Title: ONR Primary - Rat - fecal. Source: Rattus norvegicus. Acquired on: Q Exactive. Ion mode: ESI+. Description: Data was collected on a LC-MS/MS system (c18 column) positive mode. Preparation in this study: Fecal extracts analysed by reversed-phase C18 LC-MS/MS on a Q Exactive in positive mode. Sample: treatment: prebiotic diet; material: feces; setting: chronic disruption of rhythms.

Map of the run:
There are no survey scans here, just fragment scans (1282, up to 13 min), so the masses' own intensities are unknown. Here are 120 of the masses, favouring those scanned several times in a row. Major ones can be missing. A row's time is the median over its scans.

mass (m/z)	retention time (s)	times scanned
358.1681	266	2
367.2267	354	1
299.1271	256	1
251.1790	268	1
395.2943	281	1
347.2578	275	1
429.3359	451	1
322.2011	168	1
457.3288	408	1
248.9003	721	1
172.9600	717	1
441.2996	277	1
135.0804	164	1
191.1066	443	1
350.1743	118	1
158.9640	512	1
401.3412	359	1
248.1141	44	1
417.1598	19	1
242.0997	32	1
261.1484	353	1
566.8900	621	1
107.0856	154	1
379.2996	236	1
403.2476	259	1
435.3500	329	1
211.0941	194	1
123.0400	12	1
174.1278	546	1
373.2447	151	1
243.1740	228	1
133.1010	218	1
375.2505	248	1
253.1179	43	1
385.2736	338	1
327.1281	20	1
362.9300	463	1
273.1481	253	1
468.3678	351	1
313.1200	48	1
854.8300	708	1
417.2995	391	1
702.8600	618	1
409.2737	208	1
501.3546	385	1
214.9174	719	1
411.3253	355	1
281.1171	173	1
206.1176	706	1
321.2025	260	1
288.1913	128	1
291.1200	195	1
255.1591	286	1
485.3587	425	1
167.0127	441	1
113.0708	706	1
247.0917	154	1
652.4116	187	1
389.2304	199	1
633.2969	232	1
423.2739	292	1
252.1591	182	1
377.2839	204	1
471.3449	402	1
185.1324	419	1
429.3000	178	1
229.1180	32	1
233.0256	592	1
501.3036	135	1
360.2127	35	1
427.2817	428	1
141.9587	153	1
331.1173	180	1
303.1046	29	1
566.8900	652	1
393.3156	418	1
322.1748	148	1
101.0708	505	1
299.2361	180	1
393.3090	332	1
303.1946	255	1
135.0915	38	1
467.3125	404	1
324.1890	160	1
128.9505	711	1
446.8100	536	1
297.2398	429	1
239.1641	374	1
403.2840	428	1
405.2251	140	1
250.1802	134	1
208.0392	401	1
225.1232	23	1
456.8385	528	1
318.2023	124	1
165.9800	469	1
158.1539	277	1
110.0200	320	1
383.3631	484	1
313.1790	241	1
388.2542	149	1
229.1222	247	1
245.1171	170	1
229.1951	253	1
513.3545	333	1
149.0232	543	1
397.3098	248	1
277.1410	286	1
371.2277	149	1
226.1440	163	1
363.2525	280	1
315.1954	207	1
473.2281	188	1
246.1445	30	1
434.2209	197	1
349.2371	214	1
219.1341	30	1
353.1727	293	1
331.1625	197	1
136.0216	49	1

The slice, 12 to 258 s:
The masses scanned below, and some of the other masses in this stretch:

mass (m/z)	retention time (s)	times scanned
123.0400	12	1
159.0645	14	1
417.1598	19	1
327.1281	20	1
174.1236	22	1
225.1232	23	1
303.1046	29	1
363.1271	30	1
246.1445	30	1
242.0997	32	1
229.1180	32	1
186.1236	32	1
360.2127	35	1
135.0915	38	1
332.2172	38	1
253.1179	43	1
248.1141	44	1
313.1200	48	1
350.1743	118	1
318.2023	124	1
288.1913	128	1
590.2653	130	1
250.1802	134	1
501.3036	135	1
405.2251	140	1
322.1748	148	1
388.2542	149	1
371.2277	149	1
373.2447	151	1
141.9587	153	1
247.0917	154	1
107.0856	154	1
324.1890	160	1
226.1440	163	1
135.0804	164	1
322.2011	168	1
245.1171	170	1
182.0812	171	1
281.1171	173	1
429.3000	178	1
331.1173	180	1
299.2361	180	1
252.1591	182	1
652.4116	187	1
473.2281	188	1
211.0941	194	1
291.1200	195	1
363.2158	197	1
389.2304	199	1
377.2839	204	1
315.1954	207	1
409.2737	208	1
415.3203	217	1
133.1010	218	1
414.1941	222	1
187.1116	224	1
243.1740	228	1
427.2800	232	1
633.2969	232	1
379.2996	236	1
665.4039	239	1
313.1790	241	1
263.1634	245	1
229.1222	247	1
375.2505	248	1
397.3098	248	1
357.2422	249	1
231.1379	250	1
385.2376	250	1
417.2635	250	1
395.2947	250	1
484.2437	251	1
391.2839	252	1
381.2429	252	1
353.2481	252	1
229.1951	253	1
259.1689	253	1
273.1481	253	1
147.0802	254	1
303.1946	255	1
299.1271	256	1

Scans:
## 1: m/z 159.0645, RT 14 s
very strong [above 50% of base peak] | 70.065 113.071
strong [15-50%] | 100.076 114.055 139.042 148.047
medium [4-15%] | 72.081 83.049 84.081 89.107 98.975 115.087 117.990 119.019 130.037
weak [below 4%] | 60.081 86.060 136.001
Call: Fragments with one fitting formula: 114.055 C5H8NO2+, 113.071 C5H9N2O+, 83.049 C5H7O+.

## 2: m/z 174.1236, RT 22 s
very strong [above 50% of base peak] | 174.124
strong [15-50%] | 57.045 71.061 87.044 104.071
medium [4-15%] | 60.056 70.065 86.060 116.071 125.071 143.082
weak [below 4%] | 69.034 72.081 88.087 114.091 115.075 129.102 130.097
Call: Ion C7H16N3O2+, likely [M+H]+ of C7H15N3O2; structure open. (p = 0.92).
Structure candidates for C7H15N3O2 [M+H]+, most likely first: CN=C(NC)NCCCC(=O)O (in silico) (0.21); not listed (0.79)
Assigned peaks: 57.045 C2H5N2+ loss of C5H11NO2; 69.034 C4H5O+ loss of C3H11N3O; 70.065 C4H8N+ loss of C3H8N2O2; 71.061 C3H7N2+ loss of C4H9NO2; 72.081 C4H10N+ loss of C3H6N2O2; 86.060 C4H8NO+ loss of C3H8N2O; 87.044 C4H7O2+ loss of C3H9N3; 88.087 C3H10N3+ loss of C4H6O2; 104.071 C4H10NO2+ loss of C3H6N2; 114.091 C6H12NO+ loss of CH4N2O; 115.075 C6H11O2+ loss of CH5N3; 116.071 C5H10NO2+ loss of C2H6N2; 125.071 C6H9N2O+; 129.102 C6H13N2O+ loss of CH3NO; 130.097 C5H12N3O+ loss of C2H4O; 143.082 C6H11N2O2+ loss of CH5N; 174.124 precursor

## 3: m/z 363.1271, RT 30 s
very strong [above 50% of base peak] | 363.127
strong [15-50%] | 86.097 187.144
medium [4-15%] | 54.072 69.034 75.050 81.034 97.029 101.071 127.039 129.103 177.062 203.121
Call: Tentative composition C14H20N4NaO6+. This ion alone may not settle the call. (p = 0.51).
Assigned peaks: 69.034 C4H5O+; 81.034 C5H5O+; 86.097 C5H12N+; 97.029 C5H5O2+; 101.071 C4H9N2O+; 127.039 C6H7O3+; 129.103 C6H13N2O+; 177.062 C4H9N4O4+ loss of C10H11NaO2; 363.127 precursor

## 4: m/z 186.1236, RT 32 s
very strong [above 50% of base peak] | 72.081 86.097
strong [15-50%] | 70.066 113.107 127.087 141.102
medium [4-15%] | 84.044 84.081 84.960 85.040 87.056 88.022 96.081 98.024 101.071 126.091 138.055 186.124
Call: Tentative composition C8H16N3O2+. (p = 0.81).
Assigned peaks: 70.066 C4H8N+ loss of C4H8N2O2; 72.081 C4H10N+ loss of C4H6N2O2; 84.044 C4H6NO+ loss of C4H10N2O; 84.081 C5H10N+ loss of C3H6N2O2; 85.040 C3H5N2O+ loss of C5H11NO; 86.097 C5H12N+ loss of C3H4N2O2; 87.056 C3H7N2O+ loss of C5H9NO; 96.081 C6H10N+ loss of C2H6N2O2; 98.024 C4H4NO2+ loss of C4H12N2; 101.071 C4H9N2O+ loss of C4H7NO; 113.107 C6H13N2+ loss of C2H3NO2; 126.091 C7H12NO+ loss of CH4N2O; 127.087 C6H11N2O+ loss of C2H5NO; 141.102 C7H13N2O+ loss of CH3NO; 186.124 precursor

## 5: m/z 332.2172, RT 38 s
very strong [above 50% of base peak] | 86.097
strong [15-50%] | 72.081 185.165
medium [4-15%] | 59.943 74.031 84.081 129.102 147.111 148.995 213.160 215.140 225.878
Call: Ion C15H30N3O5+, likely [M+H]+ of C15H29N3O5; structure open. (p = 0.96).
Structure candidates for C15H29N3O5 [M+H]+, most likely first: Leu-Val-Thr, CC(C)CC(N)C(=O)NC(C(=O)NC(C(=O)O)C(C)O)C(C)C (0.09); Ile-Val-Thr, CCC(C)C(N)C(=O)NC(C(=O)NC(C(=O)O)C(C)O)C(C)C (0.03); not listed (0.88)
Assigned peaks: 72.081 C4H10N+; 84.081 C5H10N+; 86.097 C5H12N+; 129.102 C6H13N2O+; 185.165 C10H21N2O+ loss of C5H9NO4; 213.160 C11H21N2O2+ loss of C4H9NO3; 215.140 C10H19N2O3+ loss of C5H11NO2

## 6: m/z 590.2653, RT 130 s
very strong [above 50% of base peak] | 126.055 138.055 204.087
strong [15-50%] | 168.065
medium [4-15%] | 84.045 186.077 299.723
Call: The ion is C27H44NO11S+. (p = 0.92).
Assigned peaks: 84.045 C4H6NO+; 126.055 C6H8NO2+; 138.055 C7H8NO2+; 168.065 C8H10NO3+; 186.077 C8H12NO4+; 204.087 C8H14NO5+

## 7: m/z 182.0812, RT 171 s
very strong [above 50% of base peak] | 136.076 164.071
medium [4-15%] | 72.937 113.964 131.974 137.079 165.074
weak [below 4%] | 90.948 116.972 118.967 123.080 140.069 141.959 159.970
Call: Ion C9H12NO3+, likely [M+H]+ of C9H11NO3; structure open. (p = 0.90).
Assigned peaks: 136.076 C8H10NO+ loss of CH2O2; 164.071 C9H10NO2+ loss of H2O

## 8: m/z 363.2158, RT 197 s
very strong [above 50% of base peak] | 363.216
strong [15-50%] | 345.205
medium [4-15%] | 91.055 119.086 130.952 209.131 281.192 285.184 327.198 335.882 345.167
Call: The ion is C21H31O5+. (p = 0.96).
Structure candidates for C21H30O5 [M+H]+, most likely first: 17,21-dihydroxy-5beta-pregnane-3,11,20-trione, CC12CCC(=O)CC1CCC1C2C(=O)CC2(C)C1CCC2(O)C(=O)CO (0.27); CC12CCC(=O)C=C1CCC1C2C(=O)CC2(C)C1CCC2(O)C(O)CO (0.11); Poststerone, CC(=O)C1CCC2(O)C3=CC(=O)C4CC(O)C(O)CC4(C)C3CCC12C (0.04); not listed (0.58)
Assigned peaks: 91.055 C7H7+; 119.086 C9H11+; 285.184 C19H25O2+ loss of C2H6O3; 345.205 C21H29O4+ loss of H2O; 363.216 precursor

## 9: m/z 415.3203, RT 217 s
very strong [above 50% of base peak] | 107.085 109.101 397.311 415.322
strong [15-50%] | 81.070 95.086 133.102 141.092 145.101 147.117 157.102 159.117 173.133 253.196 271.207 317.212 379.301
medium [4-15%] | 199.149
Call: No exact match. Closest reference: Ecdysone, CC(C(O)CCC(C)(C)O)C1CCC2(O)C3=CC(=O)C4CC(O)C(O)CC4(C)C3CCC12C ([M+H-H2O]+ 447.3105), shifted by -31.9898 (-O2). That gives C27H43O3+. The link is tentative.
Assigned peaks: 81.070 C6H9+; 95.086 C7H11+; 107.085 C8H11+; 109.101 C8H13+; 133.102 C10H13+; 145.101 C11H13+; 147.117 C11H15+; 157.102 C12H13+; 159.117 C12H15+; 173.133 C13H17+; 199.149 C15H19+; 253.196 C19H25+ loss of C8H18O3; 271.207 C19H27O+ loss of C8H16O2; 379.301 C27H39O+ loss of 2 H2O; 397.311 C27H41O2+ loss of H2O; 415.322 precursor

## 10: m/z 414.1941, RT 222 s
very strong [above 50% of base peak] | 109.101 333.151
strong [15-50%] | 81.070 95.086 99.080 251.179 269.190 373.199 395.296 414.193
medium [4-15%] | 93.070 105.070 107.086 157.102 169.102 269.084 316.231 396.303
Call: Ion C20H32NO6S+, likely [M+NH4]+ of C20H28O6S; structure open. (p = 0.92).
Assigned peaks: 81.070 C6H9+; 93.070 C7H9+; 95.086 C7H11+; 99.080 C6H11O+; 105.070 C8H9+; 107.086 C8H11+; 109.101 C8H13+; 157.102 C12H13+; 169.102 C13H13+; 251.179 C19H23+; 269.084 C13H17O4S+ loss of C7H15NO2; 269.190 C19H25O+; 333.151 C19H25O3S+; 414.193 precursor

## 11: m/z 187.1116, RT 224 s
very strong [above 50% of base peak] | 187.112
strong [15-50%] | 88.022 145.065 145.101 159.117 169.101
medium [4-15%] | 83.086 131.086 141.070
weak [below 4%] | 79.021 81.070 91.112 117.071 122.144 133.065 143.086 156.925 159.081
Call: The ion is C13H15O+. (p = 0.99).
Assigned peaks: 81.070 C6H9+ loss of C7H6O; 83.086 C6H11+ loss of C7H4O; 117.071 C9H9+ loss of C4H6O; 131.086 C10H11+ loss of C3H4O; 133.065 C9H9O+ loss of C4H6; 141.070 C11H9+ loss of C2H6O; 143.086 C11H11+ loss of C2H4O; 145.065 C10H9O+ loss of C3H6; 145.101 C11H13+ loss of C2H2O; 159.081 C11H11O+ loss of C2H4; 159.117 C12H15+ loss of CO; 169.101 C13H13+ loss of H2O; 187.112 precursor

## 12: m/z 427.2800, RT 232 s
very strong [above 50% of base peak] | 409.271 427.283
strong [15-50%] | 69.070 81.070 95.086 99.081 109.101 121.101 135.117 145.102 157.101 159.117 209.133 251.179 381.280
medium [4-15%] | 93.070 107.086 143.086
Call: Best formula C22H38N2O6 as [M+H]+; not identified further.
Assigned peaks: 69.070 C5H9+; 81.070 C6H9+; 93.070 C7H9+; 95.086 C7H11+; 99.081 C6H11O+; 107.086 C8H11+; 109.101 C8H13+; 121.101 C9H13+; 135.117 C10H15+; 143.086 C11H11+; 145.102 C11H13+; 157.101 C12H13+; 159.117 C12H15+; 209.133 C16H17+; 251.179 C19H23+; 409.271 C22H37N2O5+ loss of H2O; 427.283 precursor

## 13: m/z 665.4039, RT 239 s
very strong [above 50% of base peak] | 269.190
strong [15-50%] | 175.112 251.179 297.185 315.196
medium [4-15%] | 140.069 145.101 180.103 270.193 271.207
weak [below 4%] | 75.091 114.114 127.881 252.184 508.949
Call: The ion is C40H57O8+. (p = 0.94).
Assigned peaks: 145.101 C11H13+; 175.112 C12H15O+; 251.179 C19H23+; 269.190 C19H25O+; 271.207 C19H27O+; 297.185 C20H25O2+; 315.196 C20H27O3+

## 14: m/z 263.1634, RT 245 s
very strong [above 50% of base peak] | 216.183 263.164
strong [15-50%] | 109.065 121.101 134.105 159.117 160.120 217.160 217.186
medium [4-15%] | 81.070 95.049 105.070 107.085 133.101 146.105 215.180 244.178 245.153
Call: Tentative composition C16H23O3+. This ion alone may not settle the call.

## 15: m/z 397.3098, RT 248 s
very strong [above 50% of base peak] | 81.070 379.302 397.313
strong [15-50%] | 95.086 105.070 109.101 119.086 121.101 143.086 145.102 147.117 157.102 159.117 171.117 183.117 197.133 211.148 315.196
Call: The ion is C27H41O2+. (p = 1.00). Likely class: Steroids and steroid derivatives.
Assigned peaks: 81.070 C6H9+; 95.086 C7H11+; 105.070 C8H9+; 109.101 C8H13+; 119.086 C9H11+; 121.101 C9H13+; 143.086 C11H11+; 145.102 C11H13+; 147.117 C11H15+; 157.102 C12H13+; 159.117 C12H15+; 171.117 C13H15+; 183.117 C14H15+; 197.133 C15H17+; 211.148 C16H19+ loss of C11H22O2; 379.302 C27H39O+ loss of H2O; 397.313 precursor

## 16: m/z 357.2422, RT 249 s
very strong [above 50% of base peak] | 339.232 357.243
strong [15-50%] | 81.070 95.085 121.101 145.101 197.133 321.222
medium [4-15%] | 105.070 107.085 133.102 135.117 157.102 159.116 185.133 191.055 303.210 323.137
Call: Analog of 9-acetyl-17-hydroxy-10,14-dimethyl-20-oxahexacyclo[11.9.0.0<2,10>.0<4,9>.0<14, 19>.0<19,21>]docosane (CC(=O)C12CCCCC1CC1C3CC4OC45CC(O)CCC5(C)C3CCC12C); mass difference -30.0470, -C2H6. That gives C23H32O3 ([M+H]+). The scaffold is a hypothesis.
Assigned peaks: 81.070 C6H9+; 95.085 C7H11+; 105.070 C8H9+; 107.085 C8H11+; 121.101 C9H13+; 133.102 C10H13+; 135.117 C10H15+; 145.101 C11H13+; 157.102 C12H13+; 159.116 C12H15+ loss of C11H18O3; 185.133 C14H17+ loss of C9H16O3; 197.133 C15H17+ loss of C8H16O3; 303.210 C23H27+ loss of 3 H2O; 321.222 C23H29O+ loss of 2 H2O; 339.232 C23H31O2+ loss of H2O; 357.243 precursor

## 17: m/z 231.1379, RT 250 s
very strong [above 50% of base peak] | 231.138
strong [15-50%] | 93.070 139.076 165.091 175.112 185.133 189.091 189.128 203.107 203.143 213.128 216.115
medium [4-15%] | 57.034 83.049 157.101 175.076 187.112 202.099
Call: The ion is C15H19O2+. (p = 1.00).
Assigned peaks: 57.034 C3H5O+ loss of C12H14O; 83.049 C5H7O+ loss of C10H12O; 93.070 C7H9+ loss of C8H10O2; 139.076 C8H11O2+ loss of C7H8; 157.101 C12H13+ loss of C3H6O2; 165.091 C10H13O2+ loss of C5H6; 175.076 C11H11O2+ loss of C4H8; 175.112 C12H15O+ loss of C3H4O; 185.133 C14H17+ loss of CH2O2; 187.112 C13H15O+ loss of C2H4O; 189.091 C12H13O2+ loss of C3H6; 189.128 C13H17O+ loss of C2H2O; 202.099 C13H14O2+•; 203.107 C13H15O2+ loss of C2H4; 203.143 C14H19O+ loss of CO; 213.128 C15H17O+ loss of H2O; 216.115 C14H16O2+•; 231.138 precursor

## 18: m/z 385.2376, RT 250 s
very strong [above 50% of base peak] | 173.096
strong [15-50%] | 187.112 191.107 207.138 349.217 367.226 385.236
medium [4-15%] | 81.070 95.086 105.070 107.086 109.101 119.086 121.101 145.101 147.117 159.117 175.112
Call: The ion is C24H33O4+. (p = 0.99).
Assigned peaks: 81.070 C6H9+; 95.086 C7H11+; 105.070 C8H9+; 107.086 C8H11+; 109.101 C8H13+; 119.086 C9H11+; 121.101 C9H13+; 145.101 C11H13+; 147.117 C11H15+; 159.117 C12H15+; 173.096 C12H13O+; 175.112 C12H15O+; 187.112 C13H15O+ loss of C11H18O3; 191.107 C12H15O2+ loss of C12H18O2; 207.138 C13H19O2+ loss of C11H14O2; 349.217 C24H29O2+ loss of 2 H2O; 367.226 C24H31O3+ loss of H2O; 385.236 precursor

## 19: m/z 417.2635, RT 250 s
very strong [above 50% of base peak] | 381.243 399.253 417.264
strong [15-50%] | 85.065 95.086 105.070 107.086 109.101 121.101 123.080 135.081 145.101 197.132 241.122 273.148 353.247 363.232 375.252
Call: The ion is C25H37O5+. (p = 1.00). Likely class: Prenol lipids.
Assigned peaks: 85.065 C5H9O+; 95.086 C7H11+; 105.070 C8H9+; 107.086 C8H11+; 109.101 C8H13+; 121.101 C9H13+; 123.080 C8H11O+; 135.081 C9H11O+; 145.101 C11H13+; 197.132 C15H17+; 241.122 C16H17O2+ loss of C9H20O3; 273.148 C17H21O3+ loss of C8H16O2; 353.247 C24H33O2+ loss of CH2O2 + H2O; 363.232 C25H31O2+ loss of 3 H2O; 375.252 C23H35O4+ loss of C2H2O; 381.243 C25H33O3+ loss of 2 H2O; 399.253 C25H35O4+ loss of H2O; 417.264 precursor

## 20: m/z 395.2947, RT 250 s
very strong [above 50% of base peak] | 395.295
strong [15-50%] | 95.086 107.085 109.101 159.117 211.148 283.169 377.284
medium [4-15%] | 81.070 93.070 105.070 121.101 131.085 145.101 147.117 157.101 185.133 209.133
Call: The ion is C27H39O2+. (p = 1.00).
Structure candidates for C27H40O3 [M+H-H2O]+, most likely first: Calcipotriol, C=C1C(=CC=C2CCCC3(C)C2CCC3C(C)C=CC(O)C2CC2)CC(O)CC1O (0.18); not listed (0.82)
Assigned peaks: 81.070 C6H9+; 93.070 C7H9+; 95.086 C7H11+; 105.070 C8H9+; 107.085 C8H11+; 109.101 C8H13+; 121.101 C9H13+; 131.085 C10H11+; 145.101 C11H13+; 147.117 C11H15+; 157.101 C12H13+; 159.117 C12H15+; 185.133 C14H17+; 209.133 C16H17+ loss of C11H22O2; 211.148 C16H19+ loss of C11H20O2; 283.169 C19H23O2+ loss of C8H16; 377.284 C27H37O+ loss of H2O; 395.295 precursor

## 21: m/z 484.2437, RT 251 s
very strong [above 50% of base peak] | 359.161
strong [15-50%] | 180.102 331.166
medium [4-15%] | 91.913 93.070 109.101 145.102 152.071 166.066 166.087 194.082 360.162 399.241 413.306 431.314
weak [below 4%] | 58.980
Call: Ion C26H34N3O6+, likely [M+H]+ of C26H33N3O6; structure open. (p = 0.91).
Assigned peaks: 93.070 C7H9+; 109.101 C8H13+; 145.102 C11H13+; 152.071 C8H10NO2+; 166.066 C12H8N+; 166.087 C9H12NO2+; 180.102 C10H14NO2+; 194.082 C10H12NO3+; 331.166 C18H23N2O4+ loss of C8H11NO2; 359.161 C19H23N2O5+ loss of C7H11NO

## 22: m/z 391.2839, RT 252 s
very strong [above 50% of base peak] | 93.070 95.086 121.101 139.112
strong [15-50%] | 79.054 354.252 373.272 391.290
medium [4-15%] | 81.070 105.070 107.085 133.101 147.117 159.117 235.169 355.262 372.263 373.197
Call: The ion is C24H39O4+. (p = 0.99).
Assigned peaks: 79.054 C6H7+; 81.070 C6H9+; 93.070 C7H9+; 95.086 C7H11+; 105.070 C8H9+; 107.085 C8H11+; 121.101 C9H13+; 133.101 C10H13+; 139.112 C9H15O+; 147.117 C11H15+; 159.117 C12H15+; 235.169 C15H23O2+ loss of C9H16O2; 355.262 C24H35O2+ loss of 2 H2O; 373.272 C24H37O3+ loss of H2O

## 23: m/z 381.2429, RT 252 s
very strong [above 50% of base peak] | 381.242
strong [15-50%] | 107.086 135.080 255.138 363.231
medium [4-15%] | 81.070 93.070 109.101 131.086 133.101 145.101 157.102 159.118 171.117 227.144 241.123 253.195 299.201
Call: Tentative composition C25H33O3+. (p = 0.88).
Assigned peaks: 81.070 C6H9+; 93.070 C7H9+; 107.086 C8H11+; 109.101 C8H13+; 131.086 C10H11+; 133.101 C10H13+; 135.080 C9H11O+; 145.101 C11H13+; 157.102 C12H13+; 159.118 C12H15+; 171.117 C13H15+; 227.144 C16H19O+ loss of C9H14O2; 241.123 C16H17O2+ loss of C9H16O; 253.195 C19H25+ loss of C6H8O3; 255.138 C17H19O2+ loss of C8H14O; 299.201 C20H27O2+ loss of C5H6O; 363.231 C25H31O2+ loss of H2O; 381.242 precursor

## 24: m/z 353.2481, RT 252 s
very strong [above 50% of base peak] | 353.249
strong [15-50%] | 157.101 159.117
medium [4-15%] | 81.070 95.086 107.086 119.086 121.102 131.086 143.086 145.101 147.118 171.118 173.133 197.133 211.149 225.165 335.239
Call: The ion is C24H33O2+. (p = 0.99).
Assigned peaks: 81.070 C6H9+; 95.086 C7H11+; 107.086 C8H11+; 119.086 C9H11+; 121.102 C9H13+; 131.086 C10H11+; 143.086 C11H11+; 145.101 C11H13+; 147.118 C11H15+; 157.101 C12H13+ loss of C12H20O2; 159.117 C12H15+ loss of C12H18O2; 171.118 C13H15+ loss of C11H18O2; 173.133 C13H17+ loss of C11H16O2; 197.133 C15H17+ loss of C9H16O2; 211.149 C16H19+ loss of C8H14O2; 225.165 C17H21+ loss of C7H12O2; 335.239 C24H31O+ loss of H2O; 353.249 precursor

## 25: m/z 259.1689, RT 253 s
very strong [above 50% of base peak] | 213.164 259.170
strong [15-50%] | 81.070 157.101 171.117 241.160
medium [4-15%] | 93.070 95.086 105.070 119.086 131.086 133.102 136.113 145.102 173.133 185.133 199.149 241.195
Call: The ion is C17H23O2+. (p = 1.00).
Assigned peaks: 81.070 C6H9+ loss of C11H14O2; 93.070 C7H9+ loss of C10H14O2; 95.086 C7H11+ loss of C10H12O2; 105.070 C8H9+ loss of C9H14O2; 119.086 C9H11+ loss of C8H12O2; 131.086 C10H11+ loss of C7H12O2; 133.102 C10H13+ loss of C7H10O2; 145.102 C11H13+ loss of C6H10O2; 157.101 C12H13+ loss of C5H10O2; 171.117 C13H15+ loss of C4H8O2; 173.133 C13H17+ loss of C4H6O2; 185.133 C14H17+ loss of C3H6O2; 199.149 C15H19+ loss of C2H4O2; 213.164 C16H21+ loss of CH2O2; 241.160 C17H21O+ loss of H2O; 259.170 precursor

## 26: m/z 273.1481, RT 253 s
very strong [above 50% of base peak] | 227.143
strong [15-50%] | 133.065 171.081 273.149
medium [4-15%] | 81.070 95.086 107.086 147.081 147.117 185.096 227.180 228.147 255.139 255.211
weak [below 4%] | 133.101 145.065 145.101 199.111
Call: The ion is C17H21O3+. (p = 1.00).
Assigned peaks: 81.070 C6H9+ loss of C11H12O3; 95.086 C7H11+ loss of C10H10O3; 107.086 C8H11+ loss of C9H10O3; 133.065 C9H9O+ loss of C8H12O2; 147.081 C10H11O+ loss of C7H10O2; 147.117 C11H15+ loss of C6H6O3; 171.081 C12H11O+ loss of C5H10O2; 185.096 C13H13O+ loss of C4H8O2; 227.143 C16H19O+ loss of CH2O2; 255.139 C17H19O2+ loss of H2O; 273.149 precursor

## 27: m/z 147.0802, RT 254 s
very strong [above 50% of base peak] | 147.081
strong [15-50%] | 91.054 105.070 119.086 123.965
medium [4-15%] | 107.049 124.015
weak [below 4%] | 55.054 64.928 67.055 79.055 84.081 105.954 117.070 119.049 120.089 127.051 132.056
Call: The ion is C10H11O+. (p = 1.00).
Assigned peaks: 91.054 C7H7+ loss of C3H4O; 105.070 C8H9+ loss of C2H2O; 107.049 C7H7O+ loss of C3H4; 119.086 C9H11+ loss of CO; 147.081 precursor

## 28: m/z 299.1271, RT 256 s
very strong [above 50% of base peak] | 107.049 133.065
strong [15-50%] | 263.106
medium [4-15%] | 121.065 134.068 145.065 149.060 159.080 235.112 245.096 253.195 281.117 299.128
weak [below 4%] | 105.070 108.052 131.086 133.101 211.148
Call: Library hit: Enterolactone; C18H18O4; [M+H]+; O=C1OCC(Cc2cccc(O)c2)C1Cc1cccc(O)c1. A positional isomer or stereoisomer could give the same spectrum.
Assigned peaks: 105.070 C8H9+ loss of C10H10O4; 107.049 C7H7O+ from *Cc1cccc(O)c1; 121.065 C8H9O+ loss of C10H10O3; 133.065 C9H9O+ loss of C9H10O3; 145.065 C10H9O+ loss of C8H10O3; 149.060 C9H9O2+ loss of C9H10O2; 159.080 C11H11O+ loss of C7H8O3; 235.112 C17H15O+ loss of CH2O2 + H2O; 245.096 C18H13O+ loss of 3 H2O; 263.106 C18H15O2+ loss of 2 H2O; 281.117 C18H17O3+ loss of H2O; 299.128 precursor

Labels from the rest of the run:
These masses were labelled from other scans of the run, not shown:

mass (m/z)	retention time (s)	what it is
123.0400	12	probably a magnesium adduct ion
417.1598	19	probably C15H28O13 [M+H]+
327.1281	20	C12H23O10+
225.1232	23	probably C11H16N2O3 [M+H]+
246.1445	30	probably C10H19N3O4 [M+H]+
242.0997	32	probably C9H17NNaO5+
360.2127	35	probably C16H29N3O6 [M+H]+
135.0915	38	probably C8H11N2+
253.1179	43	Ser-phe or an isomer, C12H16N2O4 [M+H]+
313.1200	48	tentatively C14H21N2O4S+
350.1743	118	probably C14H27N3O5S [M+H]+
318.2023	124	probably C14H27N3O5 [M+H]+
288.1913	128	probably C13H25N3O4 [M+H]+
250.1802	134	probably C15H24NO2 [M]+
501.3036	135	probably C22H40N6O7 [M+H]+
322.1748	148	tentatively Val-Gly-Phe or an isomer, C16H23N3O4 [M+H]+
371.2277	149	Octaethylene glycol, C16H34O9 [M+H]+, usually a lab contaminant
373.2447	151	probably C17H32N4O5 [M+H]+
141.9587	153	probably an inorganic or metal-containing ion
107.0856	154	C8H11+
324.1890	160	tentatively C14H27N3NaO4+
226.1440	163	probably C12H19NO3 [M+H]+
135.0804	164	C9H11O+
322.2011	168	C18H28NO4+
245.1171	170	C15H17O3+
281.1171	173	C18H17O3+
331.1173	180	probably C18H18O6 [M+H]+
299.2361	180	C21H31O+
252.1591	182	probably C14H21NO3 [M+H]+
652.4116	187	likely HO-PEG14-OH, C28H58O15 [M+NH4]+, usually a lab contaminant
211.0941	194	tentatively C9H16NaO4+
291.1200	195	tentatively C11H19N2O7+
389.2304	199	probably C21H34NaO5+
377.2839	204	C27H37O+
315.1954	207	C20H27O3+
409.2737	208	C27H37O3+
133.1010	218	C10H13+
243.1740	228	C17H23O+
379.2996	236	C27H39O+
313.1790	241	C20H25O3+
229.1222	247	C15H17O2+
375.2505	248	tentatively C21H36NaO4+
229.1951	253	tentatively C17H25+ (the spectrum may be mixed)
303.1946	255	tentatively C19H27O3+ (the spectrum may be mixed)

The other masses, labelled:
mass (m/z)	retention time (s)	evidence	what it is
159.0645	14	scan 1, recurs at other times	unassigned (perhaps background, or a peak's tail)
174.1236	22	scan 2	probably C7H15N3O2 [M+H]+
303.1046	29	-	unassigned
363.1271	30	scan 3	tentatively C14H20N4NaO6+
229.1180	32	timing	probably [M+H-NH3]+ of the molecule that gives 246.1445 (C10H19N3O4)
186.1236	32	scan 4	tentatively C8H16N3O2+
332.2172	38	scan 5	probably C15H29N3O5 [M+H]+
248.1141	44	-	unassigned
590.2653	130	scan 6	C27H44NO11S+
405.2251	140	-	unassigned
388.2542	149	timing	probably [M+NH4]+ of the molecule that gives 371.2277 (Octaethylene glycol), usually a lab contaminant
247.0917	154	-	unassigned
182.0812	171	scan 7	probably C9H11NO3 [M+H]+
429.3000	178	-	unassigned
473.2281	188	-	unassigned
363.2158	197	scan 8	C21H31O5+
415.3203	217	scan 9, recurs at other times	C27H43O3+ (perhaps background, or a peak's tail)
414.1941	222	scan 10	probably C20H28O6S [M+NH4]+
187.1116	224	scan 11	C13H15O+
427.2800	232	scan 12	probably C22H38N2O6 [M+H]+
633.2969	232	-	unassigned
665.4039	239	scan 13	C40H57O8+
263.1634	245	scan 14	tentatively C16H23O3+
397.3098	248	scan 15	C27H41O2+
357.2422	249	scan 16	probably C23H32O3 [M+H]+
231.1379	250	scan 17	C15H19O2+
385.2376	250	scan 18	C24H33O4+
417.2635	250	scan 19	C25H37O5+
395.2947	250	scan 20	C27H39O2+
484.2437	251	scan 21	probably C26H33N3O6 [M+H]+
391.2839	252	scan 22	C24H39O4+
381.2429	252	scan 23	tentatively C25H33O3+
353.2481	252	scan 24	C24H33O2+
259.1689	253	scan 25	C17H23O2+
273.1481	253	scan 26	C17H21O3+
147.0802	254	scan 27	C10H11O+
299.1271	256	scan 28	putatively Enterolactone, C18H18O4 [M+H]+

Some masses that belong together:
- At 30 s, 2 masses probably come from one molecule, C10H19N3O4: 246.1445 [M+H]+ and 229.1180 [M+H-NH3]+.
- At 149 s, 2 masses probably come from one molecule, Octaethylene glycol (C16H34O9), usually a lab contaminant: 371.2277 [M+H]+ and 388.2542 [M+NH4]+.